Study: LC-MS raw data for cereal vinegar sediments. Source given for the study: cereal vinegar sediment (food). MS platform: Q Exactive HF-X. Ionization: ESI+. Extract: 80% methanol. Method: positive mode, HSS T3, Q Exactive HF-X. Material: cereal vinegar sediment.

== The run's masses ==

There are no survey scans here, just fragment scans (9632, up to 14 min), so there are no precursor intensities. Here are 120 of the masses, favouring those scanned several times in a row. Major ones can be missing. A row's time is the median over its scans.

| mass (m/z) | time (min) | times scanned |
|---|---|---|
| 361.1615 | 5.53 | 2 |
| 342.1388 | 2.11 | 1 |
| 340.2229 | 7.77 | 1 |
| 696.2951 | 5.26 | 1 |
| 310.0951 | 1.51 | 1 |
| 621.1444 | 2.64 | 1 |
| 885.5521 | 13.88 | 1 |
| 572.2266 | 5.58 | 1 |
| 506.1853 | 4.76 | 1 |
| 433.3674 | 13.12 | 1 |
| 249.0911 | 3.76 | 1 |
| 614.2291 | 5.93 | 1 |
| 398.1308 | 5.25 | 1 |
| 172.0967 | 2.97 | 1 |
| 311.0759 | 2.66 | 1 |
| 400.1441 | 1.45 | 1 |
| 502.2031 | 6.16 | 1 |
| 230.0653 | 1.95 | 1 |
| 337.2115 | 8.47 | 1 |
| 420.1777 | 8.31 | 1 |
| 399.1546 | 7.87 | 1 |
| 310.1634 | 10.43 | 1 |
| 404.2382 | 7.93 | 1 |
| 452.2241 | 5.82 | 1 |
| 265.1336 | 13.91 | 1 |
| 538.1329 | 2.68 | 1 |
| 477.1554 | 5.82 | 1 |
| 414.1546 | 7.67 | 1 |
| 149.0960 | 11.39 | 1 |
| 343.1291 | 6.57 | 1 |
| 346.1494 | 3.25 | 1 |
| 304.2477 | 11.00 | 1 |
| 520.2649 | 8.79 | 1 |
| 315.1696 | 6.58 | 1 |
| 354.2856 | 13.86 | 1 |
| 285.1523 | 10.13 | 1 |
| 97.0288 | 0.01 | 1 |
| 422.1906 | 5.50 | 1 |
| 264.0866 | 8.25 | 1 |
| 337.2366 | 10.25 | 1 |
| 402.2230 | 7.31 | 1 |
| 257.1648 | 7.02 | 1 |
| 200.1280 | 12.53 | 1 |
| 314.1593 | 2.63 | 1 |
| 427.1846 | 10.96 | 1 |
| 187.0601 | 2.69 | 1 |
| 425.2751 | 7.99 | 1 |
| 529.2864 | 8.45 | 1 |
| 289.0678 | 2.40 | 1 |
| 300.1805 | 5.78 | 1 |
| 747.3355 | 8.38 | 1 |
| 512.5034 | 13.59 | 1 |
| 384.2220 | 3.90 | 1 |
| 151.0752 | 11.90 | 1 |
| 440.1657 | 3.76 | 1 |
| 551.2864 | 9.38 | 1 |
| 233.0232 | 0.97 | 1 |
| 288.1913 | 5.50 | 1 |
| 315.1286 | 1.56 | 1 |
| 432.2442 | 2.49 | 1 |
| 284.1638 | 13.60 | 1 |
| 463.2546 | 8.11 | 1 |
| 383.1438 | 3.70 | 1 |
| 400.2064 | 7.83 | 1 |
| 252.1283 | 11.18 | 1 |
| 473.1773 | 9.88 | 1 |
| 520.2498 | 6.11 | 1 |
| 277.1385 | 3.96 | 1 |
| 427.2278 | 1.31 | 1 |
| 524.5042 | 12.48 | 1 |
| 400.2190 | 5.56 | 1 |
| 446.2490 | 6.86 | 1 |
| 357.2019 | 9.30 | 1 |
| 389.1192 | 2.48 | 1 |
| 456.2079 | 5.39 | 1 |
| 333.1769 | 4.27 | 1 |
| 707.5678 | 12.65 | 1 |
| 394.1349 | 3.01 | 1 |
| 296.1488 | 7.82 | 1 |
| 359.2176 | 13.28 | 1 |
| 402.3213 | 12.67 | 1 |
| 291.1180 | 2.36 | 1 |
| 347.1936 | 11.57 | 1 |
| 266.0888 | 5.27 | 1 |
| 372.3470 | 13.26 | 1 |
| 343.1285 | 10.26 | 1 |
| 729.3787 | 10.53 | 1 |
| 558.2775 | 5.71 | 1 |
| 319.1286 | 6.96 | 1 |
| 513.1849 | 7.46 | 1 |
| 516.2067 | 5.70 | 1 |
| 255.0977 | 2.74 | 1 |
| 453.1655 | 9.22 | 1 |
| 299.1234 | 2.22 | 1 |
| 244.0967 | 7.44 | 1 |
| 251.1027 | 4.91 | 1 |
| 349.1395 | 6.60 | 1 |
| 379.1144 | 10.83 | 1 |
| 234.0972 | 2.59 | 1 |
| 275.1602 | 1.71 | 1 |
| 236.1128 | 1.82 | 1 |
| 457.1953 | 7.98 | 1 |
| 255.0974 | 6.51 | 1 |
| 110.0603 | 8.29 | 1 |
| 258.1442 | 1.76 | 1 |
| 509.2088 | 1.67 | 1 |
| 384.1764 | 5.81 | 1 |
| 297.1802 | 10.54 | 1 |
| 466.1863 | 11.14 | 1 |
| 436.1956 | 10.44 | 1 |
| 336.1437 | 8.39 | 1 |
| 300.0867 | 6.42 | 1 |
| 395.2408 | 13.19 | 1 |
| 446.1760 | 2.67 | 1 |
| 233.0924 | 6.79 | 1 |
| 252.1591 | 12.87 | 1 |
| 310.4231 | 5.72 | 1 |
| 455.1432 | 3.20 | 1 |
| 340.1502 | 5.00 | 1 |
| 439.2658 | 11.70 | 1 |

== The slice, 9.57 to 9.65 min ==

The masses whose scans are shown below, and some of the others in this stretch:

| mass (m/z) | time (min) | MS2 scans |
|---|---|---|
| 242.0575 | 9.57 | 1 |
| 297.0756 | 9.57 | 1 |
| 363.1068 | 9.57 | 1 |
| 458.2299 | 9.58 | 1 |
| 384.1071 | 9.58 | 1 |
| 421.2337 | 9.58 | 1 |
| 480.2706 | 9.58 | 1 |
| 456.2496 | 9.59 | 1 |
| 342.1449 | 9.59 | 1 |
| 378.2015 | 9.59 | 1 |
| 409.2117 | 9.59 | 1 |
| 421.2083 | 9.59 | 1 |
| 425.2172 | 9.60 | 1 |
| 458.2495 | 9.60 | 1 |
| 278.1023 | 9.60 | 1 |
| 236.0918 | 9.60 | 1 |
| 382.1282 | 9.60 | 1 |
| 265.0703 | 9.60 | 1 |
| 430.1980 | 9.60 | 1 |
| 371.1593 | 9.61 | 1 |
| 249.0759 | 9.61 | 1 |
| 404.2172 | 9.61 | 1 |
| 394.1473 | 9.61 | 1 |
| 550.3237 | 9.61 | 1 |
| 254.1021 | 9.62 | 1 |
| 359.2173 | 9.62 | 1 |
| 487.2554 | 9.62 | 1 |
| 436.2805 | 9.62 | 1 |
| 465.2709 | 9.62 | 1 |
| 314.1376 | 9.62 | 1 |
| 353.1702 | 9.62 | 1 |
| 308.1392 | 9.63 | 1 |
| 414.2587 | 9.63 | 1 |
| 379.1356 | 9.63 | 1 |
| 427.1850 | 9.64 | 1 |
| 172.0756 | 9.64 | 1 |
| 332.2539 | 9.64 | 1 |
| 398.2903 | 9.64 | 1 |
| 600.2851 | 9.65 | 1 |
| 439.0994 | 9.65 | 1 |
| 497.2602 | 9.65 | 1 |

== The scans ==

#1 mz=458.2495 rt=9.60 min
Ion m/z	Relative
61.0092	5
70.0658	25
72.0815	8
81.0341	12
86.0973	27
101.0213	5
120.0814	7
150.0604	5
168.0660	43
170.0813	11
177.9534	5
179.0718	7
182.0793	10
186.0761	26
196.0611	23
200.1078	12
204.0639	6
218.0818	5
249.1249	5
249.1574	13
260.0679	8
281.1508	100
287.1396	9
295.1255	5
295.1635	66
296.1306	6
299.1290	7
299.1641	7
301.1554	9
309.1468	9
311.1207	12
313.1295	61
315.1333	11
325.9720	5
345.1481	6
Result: Small ions: 168.0660 C8H10NO3+, 120.0814 C8H10N+, 86.0973 C5H12N+, 81.0341 C5H5O+, 72.0815 C4H10N+, 70.0658 C4H8N+. Formula: undetermined. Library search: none.

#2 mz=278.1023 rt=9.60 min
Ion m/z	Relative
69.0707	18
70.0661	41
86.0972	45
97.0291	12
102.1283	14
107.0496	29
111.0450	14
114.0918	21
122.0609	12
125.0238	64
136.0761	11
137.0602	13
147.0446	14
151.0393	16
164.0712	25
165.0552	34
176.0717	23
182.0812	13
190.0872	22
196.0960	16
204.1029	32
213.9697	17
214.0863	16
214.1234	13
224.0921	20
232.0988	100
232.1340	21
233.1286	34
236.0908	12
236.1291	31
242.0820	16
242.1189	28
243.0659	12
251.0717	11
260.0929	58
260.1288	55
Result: Likely formula C14H15NO5 ([M+H]+, ion C14H16NO5+). Confidence 0.83.
Assigned peaks: m/z 69.0707 C5H9+; m/z 70.0661 C4H8N+; m/z 97.0291 C5H5O2+; m/z 107.0496 C7H7O+; m/z 111.0450 C6H7O2+; m/z 114.0918 C6H12NO+; m/z 122.0609 C7H8NO+; m/z 125.0238 C6H5O3+; m/z 136.0761 C8H10NO+; m/z 137.0602 C8H9O2+; m/z 147.0446 C9H7O2+; m/z 151.0393 C8H7O3+; m/z 164.0712 C9H10NO2+; m/z 165.0552 C9H9O3+; m/z 176.0717 C10H10NO2+; m/z 182.0812 C9H12NO3+; m/z 190.0872 C11H12NO2+; m/z 204.1029 C12H14NO2+; m/z 214.0863 C13H12NO2+; m/z 224.0921 C11H14NO4+; m/z 232.0988 C13H14NO3+; m/z 242.0820 C14H12NO3+; m/z 243.0659 C14H11O4+; m/z 260.0929 C14H14NO4+
Chance of each structure for C14H15NO5 [M+H]+: 0.08 O=C(O)C(Cc1ccc(O)c(O)c1)NCc1ccco1; 0.05 O=C(O)C=CC=CC(=O)NCCc1ccc(O)c(O)c1 (in silico); 0.87 something else

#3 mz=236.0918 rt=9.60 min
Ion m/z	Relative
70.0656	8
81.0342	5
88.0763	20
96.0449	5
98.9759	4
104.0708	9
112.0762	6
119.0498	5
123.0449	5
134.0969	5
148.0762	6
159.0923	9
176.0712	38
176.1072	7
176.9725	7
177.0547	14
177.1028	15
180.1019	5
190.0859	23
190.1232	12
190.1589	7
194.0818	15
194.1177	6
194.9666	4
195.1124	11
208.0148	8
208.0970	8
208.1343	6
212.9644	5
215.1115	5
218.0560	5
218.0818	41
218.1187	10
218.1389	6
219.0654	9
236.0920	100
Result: The ion is C12H14NO4+. Confidence 0.99.
Assigned peaks: m/z 70.0656 C4H8N+; m/z 81.0342 C5H5O+; m/z 88.0763 C4H10NO+; m/z 96.0449 C5H6NO+; m/z 104.0708 C4H10NO2+; m/z 112.0762 C6H10NO+; m/z 119.0498 C8H7O+; m/z 123.0449 C7H7O2+; m/z 134.0969 C9H12N+; m/z 148.0762 C9H10NO+; m/z 176.0712 C10H10NO2+; m/z 177.0547 C10H9O3+; m/z 180.1019 C10H14NO2+; m/z 194.0818 C10H12NO3+; m/z 208.0970 C11H14NO3+; m/z 218.0818 C12H12NO3+; m/z 219.0654 C12H11O4+; m/z 236.0920 C12H14NO4+ precursor

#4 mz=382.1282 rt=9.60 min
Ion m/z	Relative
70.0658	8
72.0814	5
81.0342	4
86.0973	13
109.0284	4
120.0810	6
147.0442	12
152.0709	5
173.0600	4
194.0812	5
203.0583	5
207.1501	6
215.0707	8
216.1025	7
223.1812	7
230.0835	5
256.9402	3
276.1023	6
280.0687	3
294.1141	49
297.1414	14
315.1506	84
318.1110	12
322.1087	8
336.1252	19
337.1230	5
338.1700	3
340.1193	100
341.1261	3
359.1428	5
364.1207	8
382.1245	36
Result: The ion is C21H20NO6+. Confidence 0.98.
Assigned peaks: m/z 70.0658 C4H8N+; m/z 72.0814 C4H10N+; m/z 81.0342 C5H5O+; m/z 86.0973 C5H12N+; m/z 120.0810 C8H10N+; m/z 147.0442 C9H7O2+; m/z 152.0709 C8H10NO2+; m/z 194.0812 C10H12NO3+; m/z 215.0707 C13H11O3+; m/z 216.1025 C13H14NO2+; m/z 276.1023 C18H14NO2+; m/z 294.1141 C18H16NO3+; m/z 318.1110 C17H18O6+•; m/z 322.1087 C19H16NO4+; m/z 336.1252 C20H18NO4+; m/z 340.1193 C19H18NO5+; m/z 364.1207 C21H18NO5+

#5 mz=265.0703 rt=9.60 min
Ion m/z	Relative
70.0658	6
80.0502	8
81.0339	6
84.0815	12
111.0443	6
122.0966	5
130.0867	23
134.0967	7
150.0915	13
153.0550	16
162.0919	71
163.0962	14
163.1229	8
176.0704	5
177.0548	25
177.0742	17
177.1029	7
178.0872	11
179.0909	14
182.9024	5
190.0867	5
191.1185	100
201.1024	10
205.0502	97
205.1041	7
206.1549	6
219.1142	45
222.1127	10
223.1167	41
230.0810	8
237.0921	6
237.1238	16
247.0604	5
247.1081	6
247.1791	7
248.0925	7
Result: Losses from the precursor: C2H4O2 to 205.0502. Small ions: 153.0550 C8H9O3+, 130.0867 C6H12NO2+, 111.0443 C6H7O2+, 84.0815 C5H10N+, 81.0339 C5H5O+, 80.0502 C5H6N+, 70.0658 C4H8N+. Formula: undetermined. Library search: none.

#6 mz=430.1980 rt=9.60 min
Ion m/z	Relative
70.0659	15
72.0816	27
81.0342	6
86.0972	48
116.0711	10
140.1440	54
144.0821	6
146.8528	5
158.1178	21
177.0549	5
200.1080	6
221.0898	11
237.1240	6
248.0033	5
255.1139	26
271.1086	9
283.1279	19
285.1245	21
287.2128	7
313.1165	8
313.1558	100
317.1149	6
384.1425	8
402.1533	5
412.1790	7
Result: Small ions: 158.1178 C8H16NO2+, 140.1440 C9H18N+, 116.0711 C5H10NO2+, 86.0972 C5H12N+, 81.0342 C5H5O+, 72.0816 C4H10N+, 70.0659 C4H8N+. Formula: undetermined. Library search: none.

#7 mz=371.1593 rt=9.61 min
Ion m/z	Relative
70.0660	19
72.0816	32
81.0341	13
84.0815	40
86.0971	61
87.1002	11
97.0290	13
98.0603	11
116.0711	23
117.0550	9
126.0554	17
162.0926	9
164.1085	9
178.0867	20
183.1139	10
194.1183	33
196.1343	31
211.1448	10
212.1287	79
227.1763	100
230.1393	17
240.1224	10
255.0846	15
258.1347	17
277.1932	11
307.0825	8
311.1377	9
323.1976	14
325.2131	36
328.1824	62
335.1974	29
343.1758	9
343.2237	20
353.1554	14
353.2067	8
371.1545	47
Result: Ion formula probably C20H23N2O5+. This scan alone may not settle the call. Confidence 0.71.
Assigned peaks: m/z 70.0660 C4H8N+; m/z 72.0816 C4H10N+; m/z 81.0341 C5H5O+; m/z 84.0815 C5H10N+; m/z 86.0971 C5H12N+; m/z 97.0290 C5H5O2+; m/z 98.0603 C5H8NO+; m/z 116.0711 C5H10NO2+; m/z 117.0550 C5H9O3+; m/z 126.0554 C6H8NO2+; m/z 162.0926 C10H12NO+; m/z 164.1085 C10H14NO+; m/z 178.0867 C10H12NO2+; m/z 183.1139 C9H15N2O2+; m/z 194.1183 C11H16NO2+; m/z 196.1343 C11H18NO2+; m/z 212.1287 C11H18NO3+

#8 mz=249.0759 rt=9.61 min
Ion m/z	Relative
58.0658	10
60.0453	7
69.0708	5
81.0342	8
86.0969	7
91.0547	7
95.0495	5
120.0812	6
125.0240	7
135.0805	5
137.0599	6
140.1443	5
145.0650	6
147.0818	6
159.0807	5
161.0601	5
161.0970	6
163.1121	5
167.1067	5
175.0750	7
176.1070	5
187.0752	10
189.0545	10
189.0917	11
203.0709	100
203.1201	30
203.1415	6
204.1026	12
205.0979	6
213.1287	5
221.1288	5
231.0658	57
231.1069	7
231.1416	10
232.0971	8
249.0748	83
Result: Losses from the precursor: H2O to 231.0658, CH2O2 to 203.0709. Ranked ion formulas (unconfirmed): C13H13O5+ 0.93. The first would be C13H12O5 as [M+H]+. If C13H13O5+: assigned ions: 231.0658 C13H11O4+, 203.0709 C12H11O3+, 187.0752 C12H11O2+, 161.0970 C11H13O+, 161.0601 C10H9O2+, 159.0807 C11H11O+, 147.0818 C10H11O+, 145.0650 C10H9O+, 137.0599 C8H9O2+, 135.0805 C9H11O+, 125.0240 C6H5O3+, 95.0495 C6H7O+, 91.0547 C7H7+, 81.0342 C5H5O+, 69.0708 C5H9+. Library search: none.

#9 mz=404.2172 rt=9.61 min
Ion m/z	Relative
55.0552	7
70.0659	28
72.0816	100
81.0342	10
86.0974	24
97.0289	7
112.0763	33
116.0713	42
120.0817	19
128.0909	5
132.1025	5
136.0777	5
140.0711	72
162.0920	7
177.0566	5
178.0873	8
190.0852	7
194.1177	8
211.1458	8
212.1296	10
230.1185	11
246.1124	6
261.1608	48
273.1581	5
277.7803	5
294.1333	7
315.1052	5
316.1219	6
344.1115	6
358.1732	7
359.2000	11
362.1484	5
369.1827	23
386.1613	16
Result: Likely formula C21H29N3O5 ([M+H]+, ion C21H30N3O5+). Confidence 0.81.
Assigned peaks: m/z 55.0552 C4H7+; m/z 70.0659 C4H8N+; m/z 72.0816 C4H10N+; m/z 81.0342 C5H5O+; m/z 86.0974 C5H12N+; m/z 97.0289 C5H5O2+; m/z 112.0763 C6H10NO+; m/z 116.0713 C5H10NO2+; m/z 120.0817 C8H10N+; m/z 132.1025 C6H14NO2+; m/z 140.0711 C7H10NO2+; m/z 162.0920 C10H12NO+; m/z 178.0873 C10H12NO2+; m/z 194.1177 C11H16NO2+; m/z 211.1458 C11H19N2O2+; m/z 212.1296 C11H18NO3+; m/z 230.1185 C14H16NO2+; m/z 261.1608 C15H21N2O2+; m/z 369.1827 C21H25N2O4+

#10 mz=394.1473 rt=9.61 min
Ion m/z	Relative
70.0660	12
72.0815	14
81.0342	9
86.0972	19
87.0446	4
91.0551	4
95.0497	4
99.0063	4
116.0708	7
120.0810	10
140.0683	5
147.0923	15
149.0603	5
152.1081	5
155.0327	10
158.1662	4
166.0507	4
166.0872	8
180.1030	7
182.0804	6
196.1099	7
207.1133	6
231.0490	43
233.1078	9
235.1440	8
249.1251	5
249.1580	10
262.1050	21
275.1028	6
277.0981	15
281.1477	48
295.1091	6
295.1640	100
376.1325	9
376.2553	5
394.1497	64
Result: Small ions: 166.0872 C9H12NO2+, 152.1081 C9H14NO+, 147.0923 C9H11N2+, 120.0810 C8H10N+, 116.0708 C5H10NO2+, 86.0972 C5H12N+, 81.0342 C5H5O+, 72.0815 C4H10N+. Ranked ion formulas (unconfirmed): C17H25NNaO8+ 0.12. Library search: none.

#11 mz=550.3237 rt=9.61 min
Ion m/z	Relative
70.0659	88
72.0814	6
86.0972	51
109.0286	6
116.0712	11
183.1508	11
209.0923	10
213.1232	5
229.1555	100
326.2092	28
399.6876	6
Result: Small ions: 116.0712 C5H10NO2+, 109.0286 C6H5O2+, 86.0972 C5H12N+, 72.0814 C4H10N+, 70.0659 C4H8N+. Formula: undetermined. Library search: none.

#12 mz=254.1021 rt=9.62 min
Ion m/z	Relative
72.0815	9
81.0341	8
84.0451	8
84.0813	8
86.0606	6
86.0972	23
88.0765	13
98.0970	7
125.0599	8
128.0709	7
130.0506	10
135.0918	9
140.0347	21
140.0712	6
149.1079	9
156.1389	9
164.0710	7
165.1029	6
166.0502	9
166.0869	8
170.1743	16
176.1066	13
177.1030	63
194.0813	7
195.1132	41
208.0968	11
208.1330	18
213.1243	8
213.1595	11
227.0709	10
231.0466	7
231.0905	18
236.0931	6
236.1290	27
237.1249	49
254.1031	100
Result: The ion is C12H16NO5+. This ion alone may not settle the call.

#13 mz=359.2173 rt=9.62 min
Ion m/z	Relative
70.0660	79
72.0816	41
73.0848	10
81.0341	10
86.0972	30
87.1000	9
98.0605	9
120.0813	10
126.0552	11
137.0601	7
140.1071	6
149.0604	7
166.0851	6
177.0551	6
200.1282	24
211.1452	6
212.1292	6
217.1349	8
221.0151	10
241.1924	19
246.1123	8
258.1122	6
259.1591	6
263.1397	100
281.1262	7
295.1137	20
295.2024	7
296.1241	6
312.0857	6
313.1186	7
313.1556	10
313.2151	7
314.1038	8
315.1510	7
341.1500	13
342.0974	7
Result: Ion formula probably C17H31N2O6+. Confidence 0.59.
Assigned peaks: m/z 70.0660 C4H8N+; m/z 72.0816 C4H10N+; m/z 81.0341 C5H5O+; m/z 86.0972 C5H12N+; m/z 98.0605 C5H8NO+; m/z 120.0813 C8H10N+; m/z 126.0552 C6H8NO2+; m/z 137.0601 C8H9O2+; m/z 140.1071 C8H14NO+; m/z 149.0604 C9H9O2+; m/z 177.0551 C10H9O3+; m/z 200.1282 C10H18NO3+; m/z 211.1452 C11H19N2O2+; m/z 212.1292 C11H18NO3+; m/z 241.1924 C13H25N2O2+; m/z 263.1397 C14H19N2O3+; m/z 295.2024 C16H27N2O3+

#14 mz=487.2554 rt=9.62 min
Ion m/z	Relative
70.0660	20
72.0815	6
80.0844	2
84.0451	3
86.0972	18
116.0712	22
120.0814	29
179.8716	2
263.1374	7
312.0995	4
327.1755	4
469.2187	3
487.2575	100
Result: Likely formula C25H34N4O6 ([M+H]+, ion C25H35N4O6+). Confidence 0.84.
Assigned peaks: m/z 70.0660 C4H8N+; m/z 72.0815 C4H10N+; m/z 84.0451 C4H6NO+; m/z 86.0972 C5H12N+; m/z 116.0712 C5H10NO2+; m/z 120.0814 C8H10N+; m/z 312.0995 C16H14N3O4+; m/z 487.2575 C25H35N4O6+ precursor

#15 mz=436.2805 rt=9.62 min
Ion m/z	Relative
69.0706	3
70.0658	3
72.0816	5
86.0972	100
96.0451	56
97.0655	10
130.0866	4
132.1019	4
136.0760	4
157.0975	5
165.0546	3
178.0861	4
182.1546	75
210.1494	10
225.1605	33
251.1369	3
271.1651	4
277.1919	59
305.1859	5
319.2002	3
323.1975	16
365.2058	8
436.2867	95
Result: Ranked ion formulas (unconfirmed): C23H38N3O5+ 0.61. The first would be C23H37N3O5 as [M+H]+. If C23H38N3O5+: fragment formulas: 323.1975 C17H27N2O4+, 277.1919 C16H25N2O2+, 225.1605 C12H21N2O2+, 210.1494 C12H20NO2+, 182.1546 C11H20NO+, 157.0975 C7H13N2O2+, 97.0655 C6H9O+, 96.0451 C5H6NO+, 86.0972 C5H12N+, 72.0816 C4H10N+. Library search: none.

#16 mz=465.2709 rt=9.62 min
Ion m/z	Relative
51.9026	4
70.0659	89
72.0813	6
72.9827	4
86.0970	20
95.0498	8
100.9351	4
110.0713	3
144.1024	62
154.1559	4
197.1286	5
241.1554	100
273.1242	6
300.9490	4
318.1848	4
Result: Small ions: 144.1024 C7H14NO2+, 95.0498 C6H7O+, 86.0970 C5H12N+, 72.0813 C4H10N+, 70.0659 C4H8N+. Ranked ion formulas (unconfirmed): C23H37N4O6+ 0.15. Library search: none.

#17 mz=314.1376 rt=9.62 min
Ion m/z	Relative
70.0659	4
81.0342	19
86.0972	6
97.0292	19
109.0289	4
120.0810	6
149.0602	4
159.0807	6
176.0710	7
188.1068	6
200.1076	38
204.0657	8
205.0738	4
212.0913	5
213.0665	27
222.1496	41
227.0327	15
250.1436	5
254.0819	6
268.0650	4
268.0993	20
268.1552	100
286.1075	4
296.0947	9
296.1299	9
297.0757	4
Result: Small ions: 159.0807 C11H11O+, 120.0810 C8H10N+, 97.0292 C5H5O2+, 86.0972 C5H12N+, 81.0342 C5H5O+. Formula: undetermined. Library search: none.

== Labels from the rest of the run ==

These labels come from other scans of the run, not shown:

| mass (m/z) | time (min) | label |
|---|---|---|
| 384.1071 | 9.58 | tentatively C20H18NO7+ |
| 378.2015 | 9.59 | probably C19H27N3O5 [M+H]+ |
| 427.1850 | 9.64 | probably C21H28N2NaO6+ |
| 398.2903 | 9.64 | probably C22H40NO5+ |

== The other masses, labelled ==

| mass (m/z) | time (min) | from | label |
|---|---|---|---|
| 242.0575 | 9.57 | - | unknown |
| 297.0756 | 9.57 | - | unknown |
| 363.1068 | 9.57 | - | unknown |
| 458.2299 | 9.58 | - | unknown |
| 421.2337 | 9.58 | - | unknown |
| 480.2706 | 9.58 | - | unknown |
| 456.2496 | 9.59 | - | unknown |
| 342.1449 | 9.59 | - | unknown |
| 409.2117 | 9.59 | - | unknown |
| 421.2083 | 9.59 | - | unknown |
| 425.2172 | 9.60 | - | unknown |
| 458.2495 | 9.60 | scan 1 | unknown |
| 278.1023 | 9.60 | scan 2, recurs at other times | probably C14H15NO5 [M+H]+ (perhaps background, or a peak's tail) |
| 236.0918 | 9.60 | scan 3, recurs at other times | C12H14NO4+ (perhaps background, or a peak's tail) |
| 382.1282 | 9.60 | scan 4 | C21H20NO6+ |
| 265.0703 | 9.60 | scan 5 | unknown |
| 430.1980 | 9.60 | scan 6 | unknown |
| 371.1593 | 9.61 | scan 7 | tentatively C20H23N2O5+ |
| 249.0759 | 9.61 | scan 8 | unknown |
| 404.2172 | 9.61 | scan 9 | probably C21H29N3O5 [M+H]+ |
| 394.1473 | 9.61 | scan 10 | unknown |
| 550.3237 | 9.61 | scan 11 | unknown |
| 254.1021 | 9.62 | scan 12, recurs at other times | probably C12H16NO5+ (perhaps background, or a peak's tail) |
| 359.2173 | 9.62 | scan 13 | tentatively C17H31N2O6+ |
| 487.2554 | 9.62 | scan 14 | probably C25H34N4O6 [M+H]+ |
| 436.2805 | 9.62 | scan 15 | unknown |
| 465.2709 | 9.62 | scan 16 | unknown |
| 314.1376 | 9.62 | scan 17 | unknown |
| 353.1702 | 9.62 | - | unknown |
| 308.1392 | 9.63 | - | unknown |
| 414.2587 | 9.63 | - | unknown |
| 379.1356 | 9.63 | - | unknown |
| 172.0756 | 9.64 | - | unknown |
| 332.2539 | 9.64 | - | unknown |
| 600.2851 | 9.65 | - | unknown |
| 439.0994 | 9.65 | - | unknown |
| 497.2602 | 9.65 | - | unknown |